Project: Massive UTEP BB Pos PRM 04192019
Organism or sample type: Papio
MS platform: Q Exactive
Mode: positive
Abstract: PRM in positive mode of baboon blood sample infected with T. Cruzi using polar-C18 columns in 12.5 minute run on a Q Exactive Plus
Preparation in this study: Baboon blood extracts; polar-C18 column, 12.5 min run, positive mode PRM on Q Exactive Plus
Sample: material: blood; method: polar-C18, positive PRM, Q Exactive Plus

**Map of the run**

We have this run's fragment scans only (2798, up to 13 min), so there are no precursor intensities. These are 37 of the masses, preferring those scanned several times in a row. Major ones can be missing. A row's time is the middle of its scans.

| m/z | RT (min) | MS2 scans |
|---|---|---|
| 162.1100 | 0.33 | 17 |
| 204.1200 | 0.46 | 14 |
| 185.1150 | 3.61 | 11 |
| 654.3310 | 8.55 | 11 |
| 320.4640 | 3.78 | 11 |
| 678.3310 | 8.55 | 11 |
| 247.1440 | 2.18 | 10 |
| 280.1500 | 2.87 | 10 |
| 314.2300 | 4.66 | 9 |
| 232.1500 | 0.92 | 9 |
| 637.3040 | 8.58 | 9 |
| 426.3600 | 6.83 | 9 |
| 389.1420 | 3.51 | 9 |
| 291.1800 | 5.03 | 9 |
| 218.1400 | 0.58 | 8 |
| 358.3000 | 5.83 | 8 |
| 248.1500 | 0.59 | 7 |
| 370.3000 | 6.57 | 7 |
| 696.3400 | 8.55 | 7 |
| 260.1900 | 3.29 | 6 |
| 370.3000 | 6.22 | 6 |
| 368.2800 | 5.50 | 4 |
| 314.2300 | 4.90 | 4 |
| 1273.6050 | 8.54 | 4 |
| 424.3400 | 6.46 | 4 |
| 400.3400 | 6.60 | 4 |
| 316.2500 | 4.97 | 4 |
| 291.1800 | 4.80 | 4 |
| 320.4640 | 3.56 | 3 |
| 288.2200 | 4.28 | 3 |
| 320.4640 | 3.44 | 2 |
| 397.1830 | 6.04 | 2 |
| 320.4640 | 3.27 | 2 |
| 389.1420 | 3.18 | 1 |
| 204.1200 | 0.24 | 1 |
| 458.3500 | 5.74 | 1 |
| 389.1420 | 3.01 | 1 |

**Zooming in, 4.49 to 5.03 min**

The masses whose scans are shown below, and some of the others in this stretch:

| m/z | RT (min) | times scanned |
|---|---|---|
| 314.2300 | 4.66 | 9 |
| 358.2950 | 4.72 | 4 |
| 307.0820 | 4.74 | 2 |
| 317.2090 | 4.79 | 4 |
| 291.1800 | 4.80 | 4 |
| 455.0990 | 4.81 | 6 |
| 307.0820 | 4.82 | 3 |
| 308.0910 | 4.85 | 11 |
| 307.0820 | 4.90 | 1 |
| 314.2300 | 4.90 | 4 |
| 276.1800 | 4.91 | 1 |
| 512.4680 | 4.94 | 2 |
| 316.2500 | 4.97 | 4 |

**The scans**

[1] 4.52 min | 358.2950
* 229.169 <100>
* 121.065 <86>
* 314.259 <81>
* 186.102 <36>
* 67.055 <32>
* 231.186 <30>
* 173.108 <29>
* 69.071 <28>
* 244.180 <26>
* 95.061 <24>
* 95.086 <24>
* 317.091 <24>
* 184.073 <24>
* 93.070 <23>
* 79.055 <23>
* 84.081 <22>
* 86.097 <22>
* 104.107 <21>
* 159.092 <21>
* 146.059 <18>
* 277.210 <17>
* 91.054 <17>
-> Composition C20H40NO4+; not identified further. Class: Fatty Acyls. This scan alone may not settle the call.
Assigned peaks: 121.065 C8H9O+; 104.107 C5H14NO+; 95.086 C7H11+; 93.070 C7H9+; 91.054 C7H7+; 86.097 C5H12N+; 84.081 C5H10N+; 79.055 C6H7+; 69.071 C5H9+; 67.055 C5H7+

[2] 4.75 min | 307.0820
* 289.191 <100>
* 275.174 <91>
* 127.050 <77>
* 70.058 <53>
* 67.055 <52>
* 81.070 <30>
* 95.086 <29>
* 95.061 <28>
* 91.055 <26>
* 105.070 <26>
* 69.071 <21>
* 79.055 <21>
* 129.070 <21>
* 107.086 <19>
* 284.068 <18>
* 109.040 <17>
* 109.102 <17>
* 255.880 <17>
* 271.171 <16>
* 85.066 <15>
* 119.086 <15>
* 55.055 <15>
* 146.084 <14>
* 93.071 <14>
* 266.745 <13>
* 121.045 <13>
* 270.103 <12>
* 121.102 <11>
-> Ion formula probably C16H11N4O3+. The call may need more than this one scan.

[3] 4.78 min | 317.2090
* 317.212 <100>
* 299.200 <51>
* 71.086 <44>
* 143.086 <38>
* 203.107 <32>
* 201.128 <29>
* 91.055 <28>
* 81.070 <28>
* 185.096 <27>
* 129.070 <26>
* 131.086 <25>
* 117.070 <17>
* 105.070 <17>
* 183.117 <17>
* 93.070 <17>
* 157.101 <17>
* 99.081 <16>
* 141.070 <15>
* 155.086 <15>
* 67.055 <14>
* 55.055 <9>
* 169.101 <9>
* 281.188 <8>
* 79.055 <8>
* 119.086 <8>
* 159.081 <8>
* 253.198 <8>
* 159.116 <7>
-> Composition C20H29O3+; not identified further.
Assigned peaks: 317.212 precursor; 299.200 C20H27O2+ (H2O lost); 281.188 C20H25O+ (2 H2O lost); 203.107 C13H15O2+; 201.128 C14H17O+; 185.096 C13H13O+; 183.117 C14H15+; 169.101 C13H13+; 159.116 C12H15+; 159.081 C11H11O+; 157.101 C12H13+; 155.086 C12H11+; 143.086 C11H11+; 141.070 C11H9+; 131.086 C10H11+; 129.070 C10H9+; 119.086 C9H11+; 117.070 C9H9+; 105.070 C8H9+; 99.081 C6H11O+; 93.070 C7H9+; 91.055 C7H7+; 81.070 C6H9+; 79.055 C6H7+; 71.086 C5H11+; 67.055 C5H7+; 55.055 C4H7+

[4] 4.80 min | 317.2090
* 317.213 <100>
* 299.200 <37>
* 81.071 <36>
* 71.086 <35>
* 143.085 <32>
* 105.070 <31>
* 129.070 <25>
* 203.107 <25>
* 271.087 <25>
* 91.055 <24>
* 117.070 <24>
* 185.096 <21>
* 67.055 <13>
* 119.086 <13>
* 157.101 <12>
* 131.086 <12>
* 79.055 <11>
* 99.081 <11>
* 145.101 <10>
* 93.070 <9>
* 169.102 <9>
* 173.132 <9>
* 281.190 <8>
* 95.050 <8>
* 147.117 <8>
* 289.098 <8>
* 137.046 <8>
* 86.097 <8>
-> Losses from the precursor: H2O to 299.200, 2 H2O to 281.190. Small ions: 169.102 C13H13+, 145.101 C11H13+, 131.086 C10H11+, 119.086 C9H11+, 105.070 C8H9+, 93.070 C7H9+, 91.055 C7H7+, 86.097 C5H12N+, 81.071 C6H9+, 79.055 C6H7+, 71.086 C5H11+, 67.055 C5H7+. Possible markers: 91.055 (benzyl or tropylium), 86.097 (leucine or isoleucine immonium). No confident formula. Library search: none.

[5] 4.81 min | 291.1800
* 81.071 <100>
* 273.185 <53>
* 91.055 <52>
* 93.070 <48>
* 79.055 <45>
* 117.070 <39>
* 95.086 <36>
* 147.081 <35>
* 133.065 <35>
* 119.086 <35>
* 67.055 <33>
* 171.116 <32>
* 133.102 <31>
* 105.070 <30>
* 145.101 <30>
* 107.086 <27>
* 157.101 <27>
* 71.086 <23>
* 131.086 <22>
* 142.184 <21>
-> Ion formula probably C14H27O6+.
Assigned peaks: 171.116 C13H15+; 157.101 C12H13+; 147.081 C10H11O+; 145.101 C11H13+; 133.102 C10H13+; 133.065 C9H9O+; 131.086 C10H11+; 119.086 C9H11+; 117.070 C9H9+; 107.086 C8H11+; 105.070 C8H9+; 95.086 C7H11+; 93.070 C7H9+; 91.055 C7H7+; 81.071 C6H9+; 79.055 C6H7+; 71.086 C5H11+; 67.055 C5H7+

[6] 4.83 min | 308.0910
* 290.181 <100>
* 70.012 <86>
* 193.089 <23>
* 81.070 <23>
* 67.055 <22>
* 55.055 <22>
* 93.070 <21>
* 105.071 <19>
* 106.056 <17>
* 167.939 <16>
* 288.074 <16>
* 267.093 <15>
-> Small ions: 105.071 C8H9+, 93.070 C7H9+, 81.070 C6H9+, 67.055 C5H7+, 55.055 C4H7+. No confident formula. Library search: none.

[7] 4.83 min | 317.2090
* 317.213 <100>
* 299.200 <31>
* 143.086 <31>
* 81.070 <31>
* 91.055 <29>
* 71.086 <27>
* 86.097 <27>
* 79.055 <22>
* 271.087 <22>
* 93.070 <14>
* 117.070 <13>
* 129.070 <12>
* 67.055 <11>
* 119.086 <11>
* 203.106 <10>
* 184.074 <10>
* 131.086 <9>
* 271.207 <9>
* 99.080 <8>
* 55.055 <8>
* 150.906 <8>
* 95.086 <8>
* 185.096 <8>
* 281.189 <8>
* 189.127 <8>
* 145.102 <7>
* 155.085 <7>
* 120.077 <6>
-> Losses from the precursor: H2O to 299.200, 2 H2O to 281.189. Small ions: 145.102 C11H13+, 131.086 C10H11+, 119.086 C9H11+, 117.070 C9H9+, 95.086 C7H11+, 93.070 C7H9+, 91.055 C7H7+, 86.097 C5H12N+, 81.070 C6H9+, 79.055 C6H7+, 71.086 C5H11+, 67.055 C5H7+, 55.055 C4H7+. Possible markers: 91.055 (benzyl or tropylium). No confident formula. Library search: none.

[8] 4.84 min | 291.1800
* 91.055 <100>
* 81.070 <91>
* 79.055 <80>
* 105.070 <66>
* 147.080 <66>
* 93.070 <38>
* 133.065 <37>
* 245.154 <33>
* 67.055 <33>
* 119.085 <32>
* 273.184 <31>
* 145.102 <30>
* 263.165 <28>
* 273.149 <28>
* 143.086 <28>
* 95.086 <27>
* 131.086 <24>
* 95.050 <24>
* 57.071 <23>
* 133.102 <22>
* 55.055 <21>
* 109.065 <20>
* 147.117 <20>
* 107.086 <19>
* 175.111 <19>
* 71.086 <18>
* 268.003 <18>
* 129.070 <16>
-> Ion formula probably C14H27O6+.
Assigned peaks: 175.111 C12H15O+; 147.117 C11H15+; 147.080 C10H11O+; 145.102 C11H13+; 143.086 C11H11+; 133.102 C10H13+; 133.065 C9H9O+; 131.086 C10H11+; 129.070 C10H9+; 119.085 C9H11+; 109.065 C7H9O+; 107.086 C8H11+; 105.070 C8H9+; 95.086 C7H11+; 95.050 C6H7O+; 93.070 C7H9+; 91.055 C7H7+; 81.070 C6H9+; 79.055 C6H7+; 71.086 C5H11+; 67.055 C5H7+; 57.071 C4H9+; 55.055 C4H7+

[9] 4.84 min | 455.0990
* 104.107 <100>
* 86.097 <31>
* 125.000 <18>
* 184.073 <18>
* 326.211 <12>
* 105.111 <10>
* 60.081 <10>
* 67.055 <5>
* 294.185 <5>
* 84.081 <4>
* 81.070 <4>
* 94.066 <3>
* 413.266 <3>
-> Small ions: 104.107 C5H14NO+, 86.097 C5H12N+, 60.081 C3H10N+. Possible markers: 104.107 (choline). No confident formula. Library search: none.

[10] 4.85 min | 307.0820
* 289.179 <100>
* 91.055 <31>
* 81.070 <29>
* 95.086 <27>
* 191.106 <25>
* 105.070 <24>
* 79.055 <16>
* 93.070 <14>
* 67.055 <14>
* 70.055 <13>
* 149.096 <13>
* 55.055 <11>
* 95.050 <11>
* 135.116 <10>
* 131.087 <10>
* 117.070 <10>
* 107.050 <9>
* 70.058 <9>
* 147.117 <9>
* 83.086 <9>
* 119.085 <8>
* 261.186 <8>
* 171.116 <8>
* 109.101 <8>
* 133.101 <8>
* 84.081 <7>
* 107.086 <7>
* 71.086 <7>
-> Ion formula probably C15H15O7+. The call may need more than this one scan.
Assigned peaks: 191.106 C12H15O2+; 131.087 C10H11+; 119.085 C9H11+; 117.070 C9H9+; 107.086 C8H11+; 107.050 C7H7O+; 105.070 C8H9+; 95.086 C7H11+; 95.050 C6H7O+; 93.070 C7H9+; 91.055 C7H7+; 81.070 C6H9+; 79.055 C6H7+; 67.055 C5H7+; 55.055 C4H7+

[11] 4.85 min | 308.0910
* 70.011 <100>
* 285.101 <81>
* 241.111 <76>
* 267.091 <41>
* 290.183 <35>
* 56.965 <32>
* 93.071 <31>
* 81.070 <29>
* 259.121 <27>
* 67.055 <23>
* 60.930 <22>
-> Small ions: 93.071 C7H9+, 81.070 C6H9+, 67.055 C5H7+. No confident formula. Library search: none.

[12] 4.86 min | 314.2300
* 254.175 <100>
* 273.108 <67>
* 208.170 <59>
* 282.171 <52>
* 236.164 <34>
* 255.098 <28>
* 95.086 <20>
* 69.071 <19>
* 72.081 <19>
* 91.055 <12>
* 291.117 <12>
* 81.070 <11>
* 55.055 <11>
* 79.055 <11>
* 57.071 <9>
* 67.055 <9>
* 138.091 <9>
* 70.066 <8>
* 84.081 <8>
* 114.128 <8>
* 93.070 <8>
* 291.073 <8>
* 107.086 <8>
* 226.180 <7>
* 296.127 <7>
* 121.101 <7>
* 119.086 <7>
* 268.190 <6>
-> Small ions: 114.128 C7H16N+, 107.086 C8H11+, 95.086 C7H11+, 93.070 C7H9+, 91.055 C7H7+, 84.081 C5H10N+, 81.070 C6H9+, 79.055 C6H7+, 72.081 C4H10N+, 70.066 C4H8N+, 69.071 C5H9+, 67.055 C5H7+, 57.071 C4H9+, 55.055 C4H7+. No confident formula. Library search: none.

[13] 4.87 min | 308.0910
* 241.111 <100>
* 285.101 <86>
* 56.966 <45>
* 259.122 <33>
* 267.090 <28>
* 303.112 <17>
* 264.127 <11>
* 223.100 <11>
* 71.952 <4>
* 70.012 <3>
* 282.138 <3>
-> Likely metal adduct ion.

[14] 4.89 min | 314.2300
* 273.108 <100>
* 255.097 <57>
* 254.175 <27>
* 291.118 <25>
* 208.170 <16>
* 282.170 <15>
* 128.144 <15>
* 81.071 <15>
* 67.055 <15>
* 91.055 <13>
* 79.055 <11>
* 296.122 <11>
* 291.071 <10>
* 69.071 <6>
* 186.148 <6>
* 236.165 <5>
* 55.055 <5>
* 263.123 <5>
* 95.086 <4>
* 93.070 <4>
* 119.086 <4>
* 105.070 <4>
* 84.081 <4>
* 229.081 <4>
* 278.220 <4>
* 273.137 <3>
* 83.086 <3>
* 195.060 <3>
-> Ion formula probably C17H32NO4+. This scan alone may not settle the call. Some main peaks are unassigned, so the spectrum may be mixed.

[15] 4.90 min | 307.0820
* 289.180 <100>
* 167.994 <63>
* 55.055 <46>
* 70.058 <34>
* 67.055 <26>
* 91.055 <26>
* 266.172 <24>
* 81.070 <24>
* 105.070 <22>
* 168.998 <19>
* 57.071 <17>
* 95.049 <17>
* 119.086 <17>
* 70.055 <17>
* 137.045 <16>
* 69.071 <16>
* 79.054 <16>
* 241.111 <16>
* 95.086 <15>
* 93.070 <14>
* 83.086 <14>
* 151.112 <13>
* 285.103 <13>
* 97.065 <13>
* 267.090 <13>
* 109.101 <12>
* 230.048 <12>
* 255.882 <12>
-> Ion formula probably C16H11N4O3+. The call may need more than this one scan.

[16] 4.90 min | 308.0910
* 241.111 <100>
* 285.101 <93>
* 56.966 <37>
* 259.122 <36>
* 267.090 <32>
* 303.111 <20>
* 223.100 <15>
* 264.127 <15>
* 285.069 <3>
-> Likely metal adduct ion.

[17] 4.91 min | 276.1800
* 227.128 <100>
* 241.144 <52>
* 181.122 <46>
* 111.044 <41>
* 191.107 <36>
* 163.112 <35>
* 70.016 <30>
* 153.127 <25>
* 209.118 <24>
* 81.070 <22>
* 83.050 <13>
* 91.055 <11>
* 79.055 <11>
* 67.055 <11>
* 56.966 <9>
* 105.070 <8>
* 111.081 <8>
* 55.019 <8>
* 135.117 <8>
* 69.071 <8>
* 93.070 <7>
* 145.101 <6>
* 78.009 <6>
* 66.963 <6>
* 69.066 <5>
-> Likely formula C13H22O5 ([M+NH4]+, ion C13H26NO5+).
Assigned peaks: 241.144 C13H21O4+ (H2O + NH3 lost); 227.128 C12H19O4+; 209.118 C12H17O3+; 191.107 C12H15O2+; 181.122 C11H17O2+; 163.112 C11H15O+; 153.127 C10H17O+; 145.101 C11H13+; 135.117 C10H15+; 111.081 C7H11O+; 111.044 C6H7O2+; 105.070 C8H9+; 93.070 C7H9+; 91.055 C7H7+; 83.050 C5H7O+; 81.070 C6H9+; 79.055 C6H7+; 69.071 C5H9+; 67.055 C5H7+; 55.019 C3H3O+

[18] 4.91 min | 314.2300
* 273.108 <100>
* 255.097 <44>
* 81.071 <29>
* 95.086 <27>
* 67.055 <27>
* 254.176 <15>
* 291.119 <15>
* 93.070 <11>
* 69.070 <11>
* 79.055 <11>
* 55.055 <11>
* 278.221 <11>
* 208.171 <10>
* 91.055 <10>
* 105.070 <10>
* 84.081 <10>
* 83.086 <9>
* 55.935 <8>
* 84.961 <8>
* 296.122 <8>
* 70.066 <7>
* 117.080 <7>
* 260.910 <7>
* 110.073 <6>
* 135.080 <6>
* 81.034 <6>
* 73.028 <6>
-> Ion formula probably C17H32NO4+. This scan alone may not settle the call.

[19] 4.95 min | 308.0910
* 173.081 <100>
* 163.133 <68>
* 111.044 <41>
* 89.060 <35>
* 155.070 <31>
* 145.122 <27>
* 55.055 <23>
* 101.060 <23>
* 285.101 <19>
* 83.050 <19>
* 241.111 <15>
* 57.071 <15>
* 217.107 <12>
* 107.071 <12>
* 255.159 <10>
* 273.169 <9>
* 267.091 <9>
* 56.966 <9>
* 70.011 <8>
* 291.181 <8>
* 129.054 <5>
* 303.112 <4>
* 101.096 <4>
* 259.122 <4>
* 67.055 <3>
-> Small ions: 107.071 C4H11O3+, 89.060 C4H9O2+, 57.071 C4H9+, 55.055 C4H7+. Possible markers: 89.060 (polyethylene glycol unit). Formula candidates: C10H18N3O6S+ 0.14. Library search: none.

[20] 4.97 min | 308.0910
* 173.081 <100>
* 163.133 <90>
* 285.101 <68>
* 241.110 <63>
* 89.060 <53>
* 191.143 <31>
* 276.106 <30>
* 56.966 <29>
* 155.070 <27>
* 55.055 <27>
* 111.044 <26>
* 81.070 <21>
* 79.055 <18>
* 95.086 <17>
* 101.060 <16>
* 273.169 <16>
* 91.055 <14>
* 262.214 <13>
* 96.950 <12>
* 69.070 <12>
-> Small ions: 95.086 C7H11+, 91.055 C7H7+, 89.060 C4H9O2+, 81.070 C6H9+, 79.055 C6H7+, 69.070 C5H9+, 55.055 C4H7+. Possible markers: 89.060 (polyethylene glycol unit). No confident formula. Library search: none.

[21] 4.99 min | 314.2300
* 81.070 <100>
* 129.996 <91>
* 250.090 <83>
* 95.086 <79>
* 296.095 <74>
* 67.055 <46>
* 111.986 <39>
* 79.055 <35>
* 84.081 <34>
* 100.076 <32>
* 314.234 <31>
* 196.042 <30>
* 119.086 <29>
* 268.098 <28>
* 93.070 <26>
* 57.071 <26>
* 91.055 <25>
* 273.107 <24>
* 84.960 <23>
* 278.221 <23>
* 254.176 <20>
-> Small ions: 95.086 C7H11+, 93.070 C7H9+, 91.055 C7H7+, 84.081 C5H10N+, 81.070 C6H9+, 79.055 C6H7+, 67.055 C5H7+, 57.071 C4H9+. Possible markers: 91.055 (benzyl or tropylium), 84.081 (lysine or pipecolate immonium). No confident formula. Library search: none.

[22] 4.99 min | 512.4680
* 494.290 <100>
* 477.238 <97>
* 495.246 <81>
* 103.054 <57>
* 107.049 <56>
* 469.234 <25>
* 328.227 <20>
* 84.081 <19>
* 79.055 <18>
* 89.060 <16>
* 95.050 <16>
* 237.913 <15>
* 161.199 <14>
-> Small ions: 103.054 C8H7+, 89.060 C4H9O2+, 84.081 C5H10N+, 79.055 C6H7+. Possible markers: 89.060 (polyethylene glycol unit), 84.081 (lysine or pipecolate immonium). No confident formula. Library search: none.

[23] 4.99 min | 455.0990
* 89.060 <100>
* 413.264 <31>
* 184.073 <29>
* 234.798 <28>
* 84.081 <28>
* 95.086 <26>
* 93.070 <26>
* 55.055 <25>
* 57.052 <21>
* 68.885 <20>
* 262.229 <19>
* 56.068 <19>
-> Small ions: 95.086 C7H11+, 89.060 C4H9O2+, 84.081 C5H10N+, 55.055 C4H7+. Possible markers: 89.060 (polyethylene glycol unit), 84.081 (lysine or pipecolate immonium). No confident formula. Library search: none.

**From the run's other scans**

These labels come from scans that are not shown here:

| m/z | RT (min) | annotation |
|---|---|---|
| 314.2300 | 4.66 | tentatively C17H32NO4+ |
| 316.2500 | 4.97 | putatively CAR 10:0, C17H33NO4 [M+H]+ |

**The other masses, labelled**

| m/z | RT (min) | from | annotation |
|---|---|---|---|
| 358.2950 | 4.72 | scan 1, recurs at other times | probably C20H40NO4+ (perhaps background, or a peak's tail) |
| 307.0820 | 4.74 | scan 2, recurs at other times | tentatively C16H11N4O3+ (perhaps background, or a peak's tail) |
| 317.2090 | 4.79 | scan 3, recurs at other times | C20H29O3+ (perhaps background, or a peak's tail) |
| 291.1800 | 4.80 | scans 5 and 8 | tentatively C14H27O6+ |
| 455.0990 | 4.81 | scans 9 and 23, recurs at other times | not assigned (perhaps background, or a peak's tail) |
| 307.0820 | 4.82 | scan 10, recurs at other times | tentatively C15H15O7+ (perhaps background, or a peak's tail) |
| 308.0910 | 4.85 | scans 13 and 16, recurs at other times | probably a metal adduct ion (perhaps background, or a peak's tail) |
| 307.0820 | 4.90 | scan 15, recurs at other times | tentatively C16H11N4O3+ (perhaps background, or a peak's tail) |
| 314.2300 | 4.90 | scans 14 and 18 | tentatively C17H32NO4+ (the spectrum may be mixed) |
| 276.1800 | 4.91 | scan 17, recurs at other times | probably C13H22O5 [M+NH4]+ (perhaps background, or a peak's tail) |
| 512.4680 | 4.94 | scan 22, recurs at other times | not assigned (perhaps background, or a peak's tail) |